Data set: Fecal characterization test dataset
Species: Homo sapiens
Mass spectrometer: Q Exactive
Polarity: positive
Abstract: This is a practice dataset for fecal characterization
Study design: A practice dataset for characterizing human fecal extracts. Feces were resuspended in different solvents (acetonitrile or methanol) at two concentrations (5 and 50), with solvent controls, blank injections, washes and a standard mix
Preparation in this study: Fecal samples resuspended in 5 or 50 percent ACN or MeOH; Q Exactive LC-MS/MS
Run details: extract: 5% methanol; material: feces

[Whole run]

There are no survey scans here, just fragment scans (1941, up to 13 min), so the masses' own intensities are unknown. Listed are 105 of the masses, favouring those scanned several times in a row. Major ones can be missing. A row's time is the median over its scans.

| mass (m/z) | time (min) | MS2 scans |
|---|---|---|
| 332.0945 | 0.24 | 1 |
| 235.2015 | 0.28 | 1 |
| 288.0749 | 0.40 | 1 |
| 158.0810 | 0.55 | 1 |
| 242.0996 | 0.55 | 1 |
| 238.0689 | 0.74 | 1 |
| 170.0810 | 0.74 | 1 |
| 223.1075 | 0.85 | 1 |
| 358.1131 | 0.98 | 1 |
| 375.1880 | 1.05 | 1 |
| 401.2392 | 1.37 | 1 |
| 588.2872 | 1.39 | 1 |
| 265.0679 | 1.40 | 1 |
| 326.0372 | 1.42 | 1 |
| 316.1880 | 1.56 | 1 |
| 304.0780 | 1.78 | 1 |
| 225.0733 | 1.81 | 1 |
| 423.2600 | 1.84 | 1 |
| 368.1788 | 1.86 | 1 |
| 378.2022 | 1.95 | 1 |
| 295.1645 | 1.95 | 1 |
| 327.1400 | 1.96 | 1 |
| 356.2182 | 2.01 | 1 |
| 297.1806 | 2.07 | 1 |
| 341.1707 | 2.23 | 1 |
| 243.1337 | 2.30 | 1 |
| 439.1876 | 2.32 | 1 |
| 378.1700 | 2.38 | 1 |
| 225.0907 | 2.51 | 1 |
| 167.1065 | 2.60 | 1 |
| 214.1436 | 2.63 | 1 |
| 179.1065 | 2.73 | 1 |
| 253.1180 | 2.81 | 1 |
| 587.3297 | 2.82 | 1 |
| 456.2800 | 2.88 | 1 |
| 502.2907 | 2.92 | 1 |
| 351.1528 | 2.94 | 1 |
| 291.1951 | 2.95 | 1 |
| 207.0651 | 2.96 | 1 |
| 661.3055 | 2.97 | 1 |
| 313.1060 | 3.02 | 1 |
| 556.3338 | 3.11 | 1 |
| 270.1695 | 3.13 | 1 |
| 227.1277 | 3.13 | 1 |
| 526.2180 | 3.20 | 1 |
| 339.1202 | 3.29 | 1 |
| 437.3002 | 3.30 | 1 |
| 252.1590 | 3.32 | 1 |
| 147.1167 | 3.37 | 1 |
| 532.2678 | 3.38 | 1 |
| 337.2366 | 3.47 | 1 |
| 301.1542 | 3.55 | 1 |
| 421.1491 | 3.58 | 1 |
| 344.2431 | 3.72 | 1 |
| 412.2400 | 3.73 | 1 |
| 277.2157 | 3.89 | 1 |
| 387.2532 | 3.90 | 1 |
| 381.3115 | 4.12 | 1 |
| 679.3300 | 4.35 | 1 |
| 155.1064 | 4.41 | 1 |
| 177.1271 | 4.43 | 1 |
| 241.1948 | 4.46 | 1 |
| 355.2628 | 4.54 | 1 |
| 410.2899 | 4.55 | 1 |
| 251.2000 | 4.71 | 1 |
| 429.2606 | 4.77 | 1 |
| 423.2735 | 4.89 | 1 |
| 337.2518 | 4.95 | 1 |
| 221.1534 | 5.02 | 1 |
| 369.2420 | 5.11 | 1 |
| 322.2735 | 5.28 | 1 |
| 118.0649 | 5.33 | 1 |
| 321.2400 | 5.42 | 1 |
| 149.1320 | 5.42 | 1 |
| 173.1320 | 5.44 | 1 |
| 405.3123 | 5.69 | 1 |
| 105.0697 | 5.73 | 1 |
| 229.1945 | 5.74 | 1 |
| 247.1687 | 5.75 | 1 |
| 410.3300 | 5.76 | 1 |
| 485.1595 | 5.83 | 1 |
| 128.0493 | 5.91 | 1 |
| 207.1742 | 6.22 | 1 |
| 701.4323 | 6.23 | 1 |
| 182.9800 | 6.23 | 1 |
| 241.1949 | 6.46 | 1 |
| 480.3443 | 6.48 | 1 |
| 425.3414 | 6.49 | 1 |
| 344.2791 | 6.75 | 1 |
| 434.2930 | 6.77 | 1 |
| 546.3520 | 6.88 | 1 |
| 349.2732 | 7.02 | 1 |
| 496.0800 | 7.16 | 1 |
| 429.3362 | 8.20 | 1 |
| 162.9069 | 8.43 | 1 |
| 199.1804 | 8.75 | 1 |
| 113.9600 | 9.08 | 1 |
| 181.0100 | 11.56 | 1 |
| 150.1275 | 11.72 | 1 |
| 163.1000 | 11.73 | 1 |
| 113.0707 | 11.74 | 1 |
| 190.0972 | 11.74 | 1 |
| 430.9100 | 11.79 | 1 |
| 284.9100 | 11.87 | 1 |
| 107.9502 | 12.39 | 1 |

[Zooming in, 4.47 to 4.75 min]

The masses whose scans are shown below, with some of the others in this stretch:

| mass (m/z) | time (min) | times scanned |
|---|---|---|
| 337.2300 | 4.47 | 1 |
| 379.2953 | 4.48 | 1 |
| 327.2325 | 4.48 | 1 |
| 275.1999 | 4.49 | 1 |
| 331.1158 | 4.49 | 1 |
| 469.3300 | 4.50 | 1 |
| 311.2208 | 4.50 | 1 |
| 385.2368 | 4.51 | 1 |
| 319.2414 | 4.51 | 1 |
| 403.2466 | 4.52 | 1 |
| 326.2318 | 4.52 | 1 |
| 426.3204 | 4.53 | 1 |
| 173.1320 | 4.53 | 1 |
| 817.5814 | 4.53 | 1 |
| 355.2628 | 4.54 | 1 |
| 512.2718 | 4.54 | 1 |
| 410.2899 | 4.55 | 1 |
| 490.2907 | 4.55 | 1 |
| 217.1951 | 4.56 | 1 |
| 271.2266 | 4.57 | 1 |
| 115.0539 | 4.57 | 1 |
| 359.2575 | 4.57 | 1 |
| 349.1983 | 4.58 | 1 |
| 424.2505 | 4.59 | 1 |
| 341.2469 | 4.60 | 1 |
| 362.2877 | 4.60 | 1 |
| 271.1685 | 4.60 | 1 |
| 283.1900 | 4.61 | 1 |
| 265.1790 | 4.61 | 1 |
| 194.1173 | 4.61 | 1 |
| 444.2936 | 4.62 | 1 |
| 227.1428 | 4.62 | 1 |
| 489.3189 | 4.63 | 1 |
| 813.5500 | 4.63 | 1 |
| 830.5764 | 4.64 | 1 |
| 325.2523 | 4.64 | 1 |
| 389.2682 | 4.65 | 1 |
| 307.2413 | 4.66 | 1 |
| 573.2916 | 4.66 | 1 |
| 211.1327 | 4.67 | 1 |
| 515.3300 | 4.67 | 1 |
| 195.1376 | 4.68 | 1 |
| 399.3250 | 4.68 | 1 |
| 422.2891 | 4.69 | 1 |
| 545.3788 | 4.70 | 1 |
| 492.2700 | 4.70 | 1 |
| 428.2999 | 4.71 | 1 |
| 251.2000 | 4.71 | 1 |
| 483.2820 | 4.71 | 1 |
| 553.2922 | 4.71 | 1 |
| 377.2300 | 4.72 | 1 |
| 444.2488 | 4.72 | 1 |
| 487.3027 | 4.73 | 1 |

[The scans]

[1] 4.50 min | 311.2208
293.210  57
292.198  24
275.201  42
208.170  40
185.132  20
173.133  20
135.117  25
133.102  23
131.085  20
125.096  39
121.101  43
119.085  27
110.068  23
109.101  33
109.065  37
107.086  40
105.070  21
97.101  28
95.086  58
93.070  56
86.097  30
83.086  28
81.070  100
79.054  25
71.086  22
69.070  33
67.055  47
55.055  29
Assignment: Neutral losses: H2O to 293.210, 2 H2O to 275.201. Low-mass fragments fit 121.101 C9H13+, 95.086 C7H11+, 93.070 C7H9+, 81.070 C6H9+, 67.055 C5H7+. Formula: undetermined. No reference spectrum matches.

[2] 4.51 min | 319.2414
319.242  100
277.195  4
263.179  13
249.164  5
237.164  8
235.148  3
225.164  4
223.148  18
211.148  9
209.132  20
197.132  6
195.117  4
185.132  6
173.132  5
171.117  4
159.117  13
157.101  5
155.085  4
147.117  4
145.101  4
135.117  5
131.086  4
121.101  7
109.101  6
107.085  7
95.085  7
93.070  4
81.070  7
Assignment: Neutral losses: C3H6 to 277.195, C4H8 to 263.179. Tentative composition C24H31+. (p = 0.77)

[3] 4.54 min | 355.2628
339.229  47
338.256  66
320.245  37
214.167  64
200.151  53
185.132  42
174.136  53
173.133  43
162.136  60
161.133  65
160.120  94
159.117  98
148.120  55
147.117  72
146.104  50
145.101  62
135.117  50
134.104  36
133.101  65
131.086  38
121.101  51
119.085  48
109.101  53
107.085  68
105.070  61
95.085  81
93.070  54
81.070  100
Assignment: Tentative composition C24H35O2+. (p = 0.58)

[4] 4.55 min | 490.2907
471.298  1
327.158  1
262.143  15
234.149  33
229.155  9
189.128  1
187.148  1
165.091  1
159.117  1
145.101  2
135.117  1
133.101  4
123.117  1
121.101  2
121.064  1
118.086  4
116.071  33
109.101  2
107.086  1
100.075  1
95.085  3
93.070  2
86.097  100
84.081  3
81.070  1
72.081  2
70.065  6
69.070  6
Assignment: Tentative composition C26H40N3O6+. (p = 0.86) Class: Carboxylic acids and derivatives.

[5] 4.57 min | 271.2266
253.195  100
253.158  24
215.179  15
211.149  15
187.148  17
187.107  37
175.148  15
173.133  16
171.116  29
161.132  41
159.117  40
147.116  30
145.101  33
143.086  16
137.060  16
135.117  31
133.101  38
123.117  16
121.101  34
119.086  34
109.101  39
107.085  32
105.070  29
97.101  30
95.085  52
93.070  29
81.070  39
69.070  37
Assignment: The ion is C16H31O3+. This scan alone may not settle the call. (p = 0.97)

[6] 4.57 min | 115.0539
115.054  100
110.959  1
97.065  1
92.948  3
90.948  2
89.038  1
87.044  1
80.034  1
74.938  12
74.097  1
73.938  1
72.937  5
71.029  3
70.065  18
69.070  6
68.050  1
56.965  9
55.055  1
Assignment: Formula: undetermined. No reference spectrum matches.

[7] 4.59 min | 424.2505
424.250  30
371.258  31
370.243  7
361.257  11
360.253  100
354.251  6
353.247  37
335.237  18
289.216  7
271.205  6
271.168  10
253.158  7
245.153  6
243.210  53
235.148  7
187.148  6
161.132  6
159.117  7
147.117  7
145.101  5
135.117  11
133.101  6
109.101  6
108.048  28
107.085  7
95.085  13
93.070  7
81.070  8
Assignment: Tentative composition C23H38NO4S+. This scan alone may not settle the call. (p = 0.72)

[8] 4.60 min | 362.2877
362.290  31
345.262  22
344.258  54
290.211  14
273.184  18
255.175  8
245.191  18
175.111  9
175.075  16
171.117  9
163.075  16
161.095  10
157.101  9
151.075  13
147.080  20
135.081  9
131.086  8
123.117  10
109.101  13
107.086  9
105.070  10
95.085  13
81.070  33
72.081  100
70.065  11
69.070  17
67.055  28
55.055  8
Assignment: Tentative composition C22H37N2O2+. What was isolated is the M+1 isotope of that ion. (p = 0.77)

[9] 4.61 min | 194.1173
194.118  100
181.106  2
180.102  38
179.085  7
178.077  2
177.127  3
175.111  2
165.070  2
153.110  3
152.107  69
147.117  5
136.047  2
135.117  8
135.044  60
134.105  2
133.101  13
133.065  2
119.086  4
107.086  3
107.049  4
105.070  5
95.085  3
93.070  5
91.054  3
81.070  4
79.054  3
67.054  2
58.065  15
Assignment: Neutral losses: C2H2O to 152.107, C3H9N to 135.044. Tentative composition C11H16NO2+. (p = 0.74)

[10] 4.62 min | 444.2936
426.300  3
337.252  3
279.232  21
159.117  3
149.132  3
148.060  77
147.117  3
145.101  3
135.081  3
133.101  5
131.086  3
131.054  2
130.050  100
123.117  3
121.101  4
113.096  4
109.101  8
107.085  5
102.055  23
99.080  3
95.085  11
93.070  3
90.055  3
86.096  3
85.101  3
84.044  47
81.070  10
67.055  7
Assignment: [M+H]+ of C23H41NO7; a weak lead is 2-(17-carboxyheptadecanoylamino)pentanedioic acid, O=C(O)CCCCCCCCCCCCCCCCC(=O)NC(CCC(=O)O)C(=O)O or something close to it. (p = 0.52). Class: Carboxylic acids and derivatives.
Chance of each structure for C23H41NO7 [M+H]+: 0.17 2-(17-carboxyheptadecanoylamino)pentanedioic acid, O=C(O)CCCCCCCCCCCCCCCCC(=O)NC(CCC(=O)O)C(=O)O | 0.05 O=C(O)CCC(NC(=O)CCCCCCCC1OC1CCCCCCCCO)C(=O)O (in silico) | 0.04 CCCCCCC(O)CC1OC1CCCCCCCC(=O)NC(CCC(=O)O)C(=O)O (in silico) | 0.74 other

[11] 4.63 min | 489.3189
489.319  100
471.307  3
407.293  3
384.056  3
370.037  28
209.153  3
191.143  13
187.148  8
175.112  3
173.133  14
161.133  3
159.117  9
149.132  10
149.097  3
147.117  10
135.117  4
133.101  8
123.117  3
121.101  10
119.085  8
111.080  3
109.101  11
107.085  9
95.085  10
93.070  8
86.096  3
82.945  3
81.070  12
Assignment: Low-mass fragments fit 173.133 C13H17+, 121.101 C9H13+, 109.101 C8H13+, 95.085 C7H11+, 81.070 C6H9+. Formula: undetermined. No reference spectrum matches.

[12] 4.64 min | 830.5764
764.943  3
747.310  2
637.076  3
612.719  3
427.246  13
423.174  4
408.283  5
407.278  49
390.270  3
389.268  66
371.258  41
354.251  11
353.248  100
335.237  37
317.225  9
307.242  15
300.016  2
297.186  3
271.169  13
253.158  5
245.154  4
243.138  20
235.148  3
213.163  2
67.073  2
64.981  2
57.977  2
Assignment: [2M+NH4]+ of C24H38O5; a weak lead is 3-Dehydrocholic acid, CC(CCC(=O)O)C1CCC2C3C(O)CC4CC(=O)CCC4(C)C3CC(O)C12C or something close to it. This ion alone may not settle the call. (p = 0.56)

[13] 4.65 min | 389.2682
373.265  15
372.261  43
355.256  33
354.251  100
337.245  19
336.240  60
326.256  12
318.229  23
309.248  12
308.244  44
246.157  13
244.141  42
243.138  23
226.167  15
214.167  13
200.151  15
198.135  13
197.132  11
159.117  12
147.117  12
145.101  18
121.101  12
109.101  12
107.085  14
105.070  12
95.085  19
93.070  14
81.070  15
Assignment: Comes out with scan 12, and the two masses fit one molecule, C24H38O5, as [2M+NH4]+ there and [M+H-H2O]+ here. So this ion is probably C24H37O4+.

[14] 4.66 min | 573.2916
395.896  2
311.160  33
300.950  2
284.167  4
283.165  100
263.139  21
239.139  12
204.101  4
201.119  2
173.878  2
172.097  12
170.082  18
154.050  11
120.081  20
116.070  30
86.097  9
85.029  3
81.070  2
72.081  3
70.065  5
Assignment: Low-mass fragments fit 172.097 C8H14NO3+, 170.082 C8H12NO3+, 154.050 C7H8NO3+, 120.081 C8H10N+, 116.070 C5H10NO2+. Formula: undetermined. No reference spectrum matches.

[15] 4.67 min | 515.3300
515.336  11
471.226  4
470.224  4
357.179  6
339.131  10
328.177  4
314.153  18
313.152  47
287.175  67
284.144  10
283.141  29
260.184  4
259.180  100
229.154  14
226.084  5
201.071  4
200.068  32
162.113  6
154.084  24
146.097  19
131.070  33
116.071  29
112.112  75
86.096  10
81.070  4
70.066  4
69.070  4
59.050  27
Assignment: Low-mass fragments fit 146.097 C10H12N+, 131.070 C6H11O3+, 116.071 C5H10NO2+, 112.112 C7H14N+, 59.050 C3H7O+. Formula: undetermined. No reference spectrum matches.

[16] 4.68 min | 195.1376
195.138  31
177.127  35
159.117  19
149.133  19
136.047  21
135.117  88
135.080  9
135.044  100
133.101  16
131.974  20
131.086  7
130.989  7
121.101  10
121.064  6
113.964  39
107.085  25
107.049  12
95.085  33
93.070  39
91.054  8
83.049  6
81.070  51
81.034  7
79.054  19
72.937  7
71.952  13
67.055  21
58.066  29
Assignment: Neutral losses: H2O to 177.127, 2 H2O to 159.117, CH2O2 to 149.133, C2H4O2 to 135.117. The ion is C12H19O2+. (p = 1.00)

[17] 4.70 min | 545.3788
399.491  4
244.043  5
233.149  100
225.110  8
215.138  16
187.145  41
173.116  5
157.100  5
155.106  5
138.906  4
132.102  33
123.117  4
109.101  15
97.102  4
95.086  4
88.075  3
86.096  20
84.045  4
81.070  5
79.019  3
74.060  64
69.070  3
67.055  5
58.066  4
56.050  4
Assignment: Ion C28H53N2O8+, likely [M+H]+ of C28H52N2O8; structure open. (p = 0.84) Class: Carboxylic acids and derivatives.

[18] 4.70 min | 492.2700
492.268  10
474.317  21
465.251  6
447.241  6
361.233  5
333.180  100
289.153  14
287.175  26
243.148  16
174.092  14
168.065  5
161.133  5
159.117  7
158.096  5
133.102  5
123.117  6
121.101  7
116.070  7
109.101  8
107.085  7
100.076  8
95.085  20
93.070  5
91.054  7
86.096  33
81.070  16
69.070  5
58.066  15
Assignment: Low-mass fragments fit 109.101 C8H13+, 95.085 C7H11+, 86.096 C5H12N+, 81.070 C6H9+, 58.066 C3H8N+. Tentative formulas, best first: C25H38N3O7+, score 0.27. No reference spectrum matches.

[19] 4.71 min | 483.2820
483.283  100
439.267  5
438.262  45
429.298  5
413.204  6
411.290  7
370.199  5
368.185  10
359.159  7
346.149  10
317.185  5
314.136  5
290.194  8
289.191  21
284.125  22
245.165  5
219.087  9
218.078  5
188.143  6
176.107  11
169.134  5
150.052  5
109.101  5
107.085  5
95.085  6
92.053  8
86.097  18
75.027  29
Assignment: Neutral losses: CH3NO to 438.262. Ion C26H40N2NaO5+, likely [M+Na]+ of C26H40N2O5; structure open. This ion alone may not settle the call. (p = 0.83)

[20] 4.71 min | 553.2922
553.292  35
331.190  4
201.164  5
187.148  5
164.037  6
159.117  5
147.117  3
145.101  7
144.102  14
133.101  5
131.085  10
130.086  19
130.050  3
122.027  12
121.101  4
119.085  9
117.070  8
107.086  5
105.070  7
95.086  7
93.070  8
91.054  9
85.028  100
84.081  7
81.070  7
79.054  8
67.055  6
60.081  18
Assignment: Low-mass fragments fit 144.102 C7H14NO2+, 131.085 C10H11+, 130.086 C6H12NO2+, 85.028 C4H5O2+, 60.081 C3H10N+. Tentative formulas, best first: C28H45N2O7S+, score 0.11. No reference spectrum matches.

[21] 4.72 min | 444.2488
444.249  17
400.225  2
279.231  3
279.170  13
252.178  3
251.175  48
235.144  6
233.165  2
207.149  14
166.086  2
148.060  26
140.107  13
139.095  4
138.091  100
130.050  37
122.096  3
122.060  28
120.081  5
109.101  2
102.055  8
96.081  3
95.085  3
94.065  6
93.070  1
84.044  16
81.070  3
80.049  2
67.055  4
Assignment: Low-mass fragments fit 140.107 C8H14NO+, 138.091 C8H12NO+, 130.050 C5H8NO3+, 122.060 C7H8NO+, 84.044 C4H6NO+. Tentative formulas, best first: C24H34N3O5+, score 0.75. Top candidate: [M+H]+ of C24H33N3O5. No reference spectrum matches.

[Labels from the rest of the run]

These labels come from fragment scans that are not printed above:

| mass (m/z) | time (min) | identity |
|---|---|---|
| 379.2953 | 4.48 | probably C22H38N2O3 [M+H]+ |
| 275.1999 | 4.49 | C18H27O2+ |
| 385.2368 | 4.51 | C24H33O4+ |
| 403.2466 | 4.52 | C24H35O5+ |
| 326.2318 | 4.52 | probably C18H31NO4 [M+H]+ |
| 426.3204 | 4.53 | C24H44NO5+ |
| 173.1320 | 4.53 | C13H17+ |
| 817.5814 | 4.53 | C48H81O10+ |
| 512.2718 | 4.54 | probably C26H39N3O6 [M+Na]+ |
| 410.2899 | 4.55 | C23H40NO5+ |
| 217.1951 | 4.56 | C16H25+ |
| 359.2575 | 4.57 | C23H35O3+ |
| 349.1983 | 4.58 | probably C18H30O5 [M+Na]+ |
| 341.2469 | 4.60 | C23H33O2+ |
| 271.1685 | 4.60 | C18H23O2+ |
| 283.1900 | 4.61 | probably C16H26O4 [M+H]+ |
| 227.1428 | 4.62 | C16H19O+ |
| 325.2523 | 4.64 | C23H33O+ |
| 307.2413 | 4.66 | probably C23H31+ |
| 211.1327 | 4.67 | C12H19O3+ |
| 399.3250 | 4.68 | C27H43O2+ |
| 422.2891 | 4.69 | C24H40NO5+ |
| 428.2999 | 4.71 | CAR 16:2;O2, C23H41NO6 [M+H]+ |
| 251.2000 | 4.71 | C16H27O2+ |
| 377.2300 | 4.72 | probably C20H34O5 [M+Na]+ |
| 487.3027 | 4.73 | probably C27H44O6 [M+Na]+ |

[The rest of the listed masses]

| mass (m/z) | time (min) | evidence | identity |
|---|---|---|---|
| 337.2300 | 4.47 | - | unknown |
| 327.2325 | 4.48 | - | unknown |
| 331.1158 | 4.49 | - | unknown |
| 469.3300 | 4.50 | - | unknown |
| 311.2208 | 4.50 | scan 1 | unknown |
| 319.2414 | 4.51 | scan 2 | tentatively C24H31+ |
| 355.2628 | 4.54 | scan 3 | tentatively C24H35O2+ |
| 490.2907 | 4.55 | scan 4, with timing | probably [M+H]+ of the molecule that gives 512.2718 (C26H39N3O6) |
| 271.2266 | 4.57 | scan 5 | probably C16H31O3+ |
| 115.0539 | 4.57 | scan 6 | unknown |
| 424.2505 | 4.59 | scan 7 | tentatively C23H38NO4S+ |
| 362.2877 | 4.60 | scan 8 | perhaps an isotope peak of C22H37N2O2+ |
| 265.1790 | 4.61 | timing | probably [M+H-H2O]+ of the molecule that gives 283.1900 (C16H26O4) |
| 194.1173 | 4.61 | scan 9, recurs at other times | tentatively C11H16NO2+ (perhaps background, or a peak's tail) |
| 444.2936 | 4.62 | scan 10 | tentatively 2-(17-carboxyheptadecanoylamino)pentanedioic acid or an isomer, C23H41NO7 [M+H]+ |
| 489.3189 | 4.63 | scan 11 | unknown |
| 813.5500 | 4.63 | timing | probably [2M+H]+ of the molecule that gives 830.5764 (tentatively 3-Dehydrocholic acid or an isomer) |
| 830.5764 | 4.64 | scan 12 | tentatively 3-Dehydrocholic acid or an isomer, C24H38O5 [2M+NH4]+ |
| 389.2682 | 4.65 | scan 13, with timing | probably [M+H-H2O]+ of the molecule that gives 830.5764 (tentatively 3-Dehydrocholic acid or an isomer) |
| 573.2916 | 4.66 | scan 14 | unknown |
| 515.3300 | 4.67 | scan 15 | unknown |
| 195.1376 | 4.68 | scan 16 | C12H19O2+ |
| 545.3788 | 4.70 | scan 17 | probably C28H52N2O8 [M+H]+ |
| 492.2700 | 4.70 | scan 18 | unknown |
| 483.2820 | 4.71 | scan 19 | probably C26H40N2O5 [M+Na]+ |
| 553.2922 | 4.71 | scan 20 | unknown |
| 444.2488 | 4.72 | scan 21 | unknown |

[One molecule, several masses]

- At 4.54 min, 2 masses probably come from one molecule, C26H39N3O6: 512.2718 [M+Na]+ and 490.2907 [M+H]+.
- At 4.61 min, 2 masses probably come from one molecule, C16H26O4: 283.1900 [M+H]+ and 265.1790 [M+H-H2O]+.
- At 4.64 min, 3 masses probably come from one molecule, tentatively 3-Dehydrocholic acid or an isomer (C24H38O5): 830.5764 [2M+NH4]+, 389.2682 [M+H-H2O]+ and 813.5500 [2M+H]+.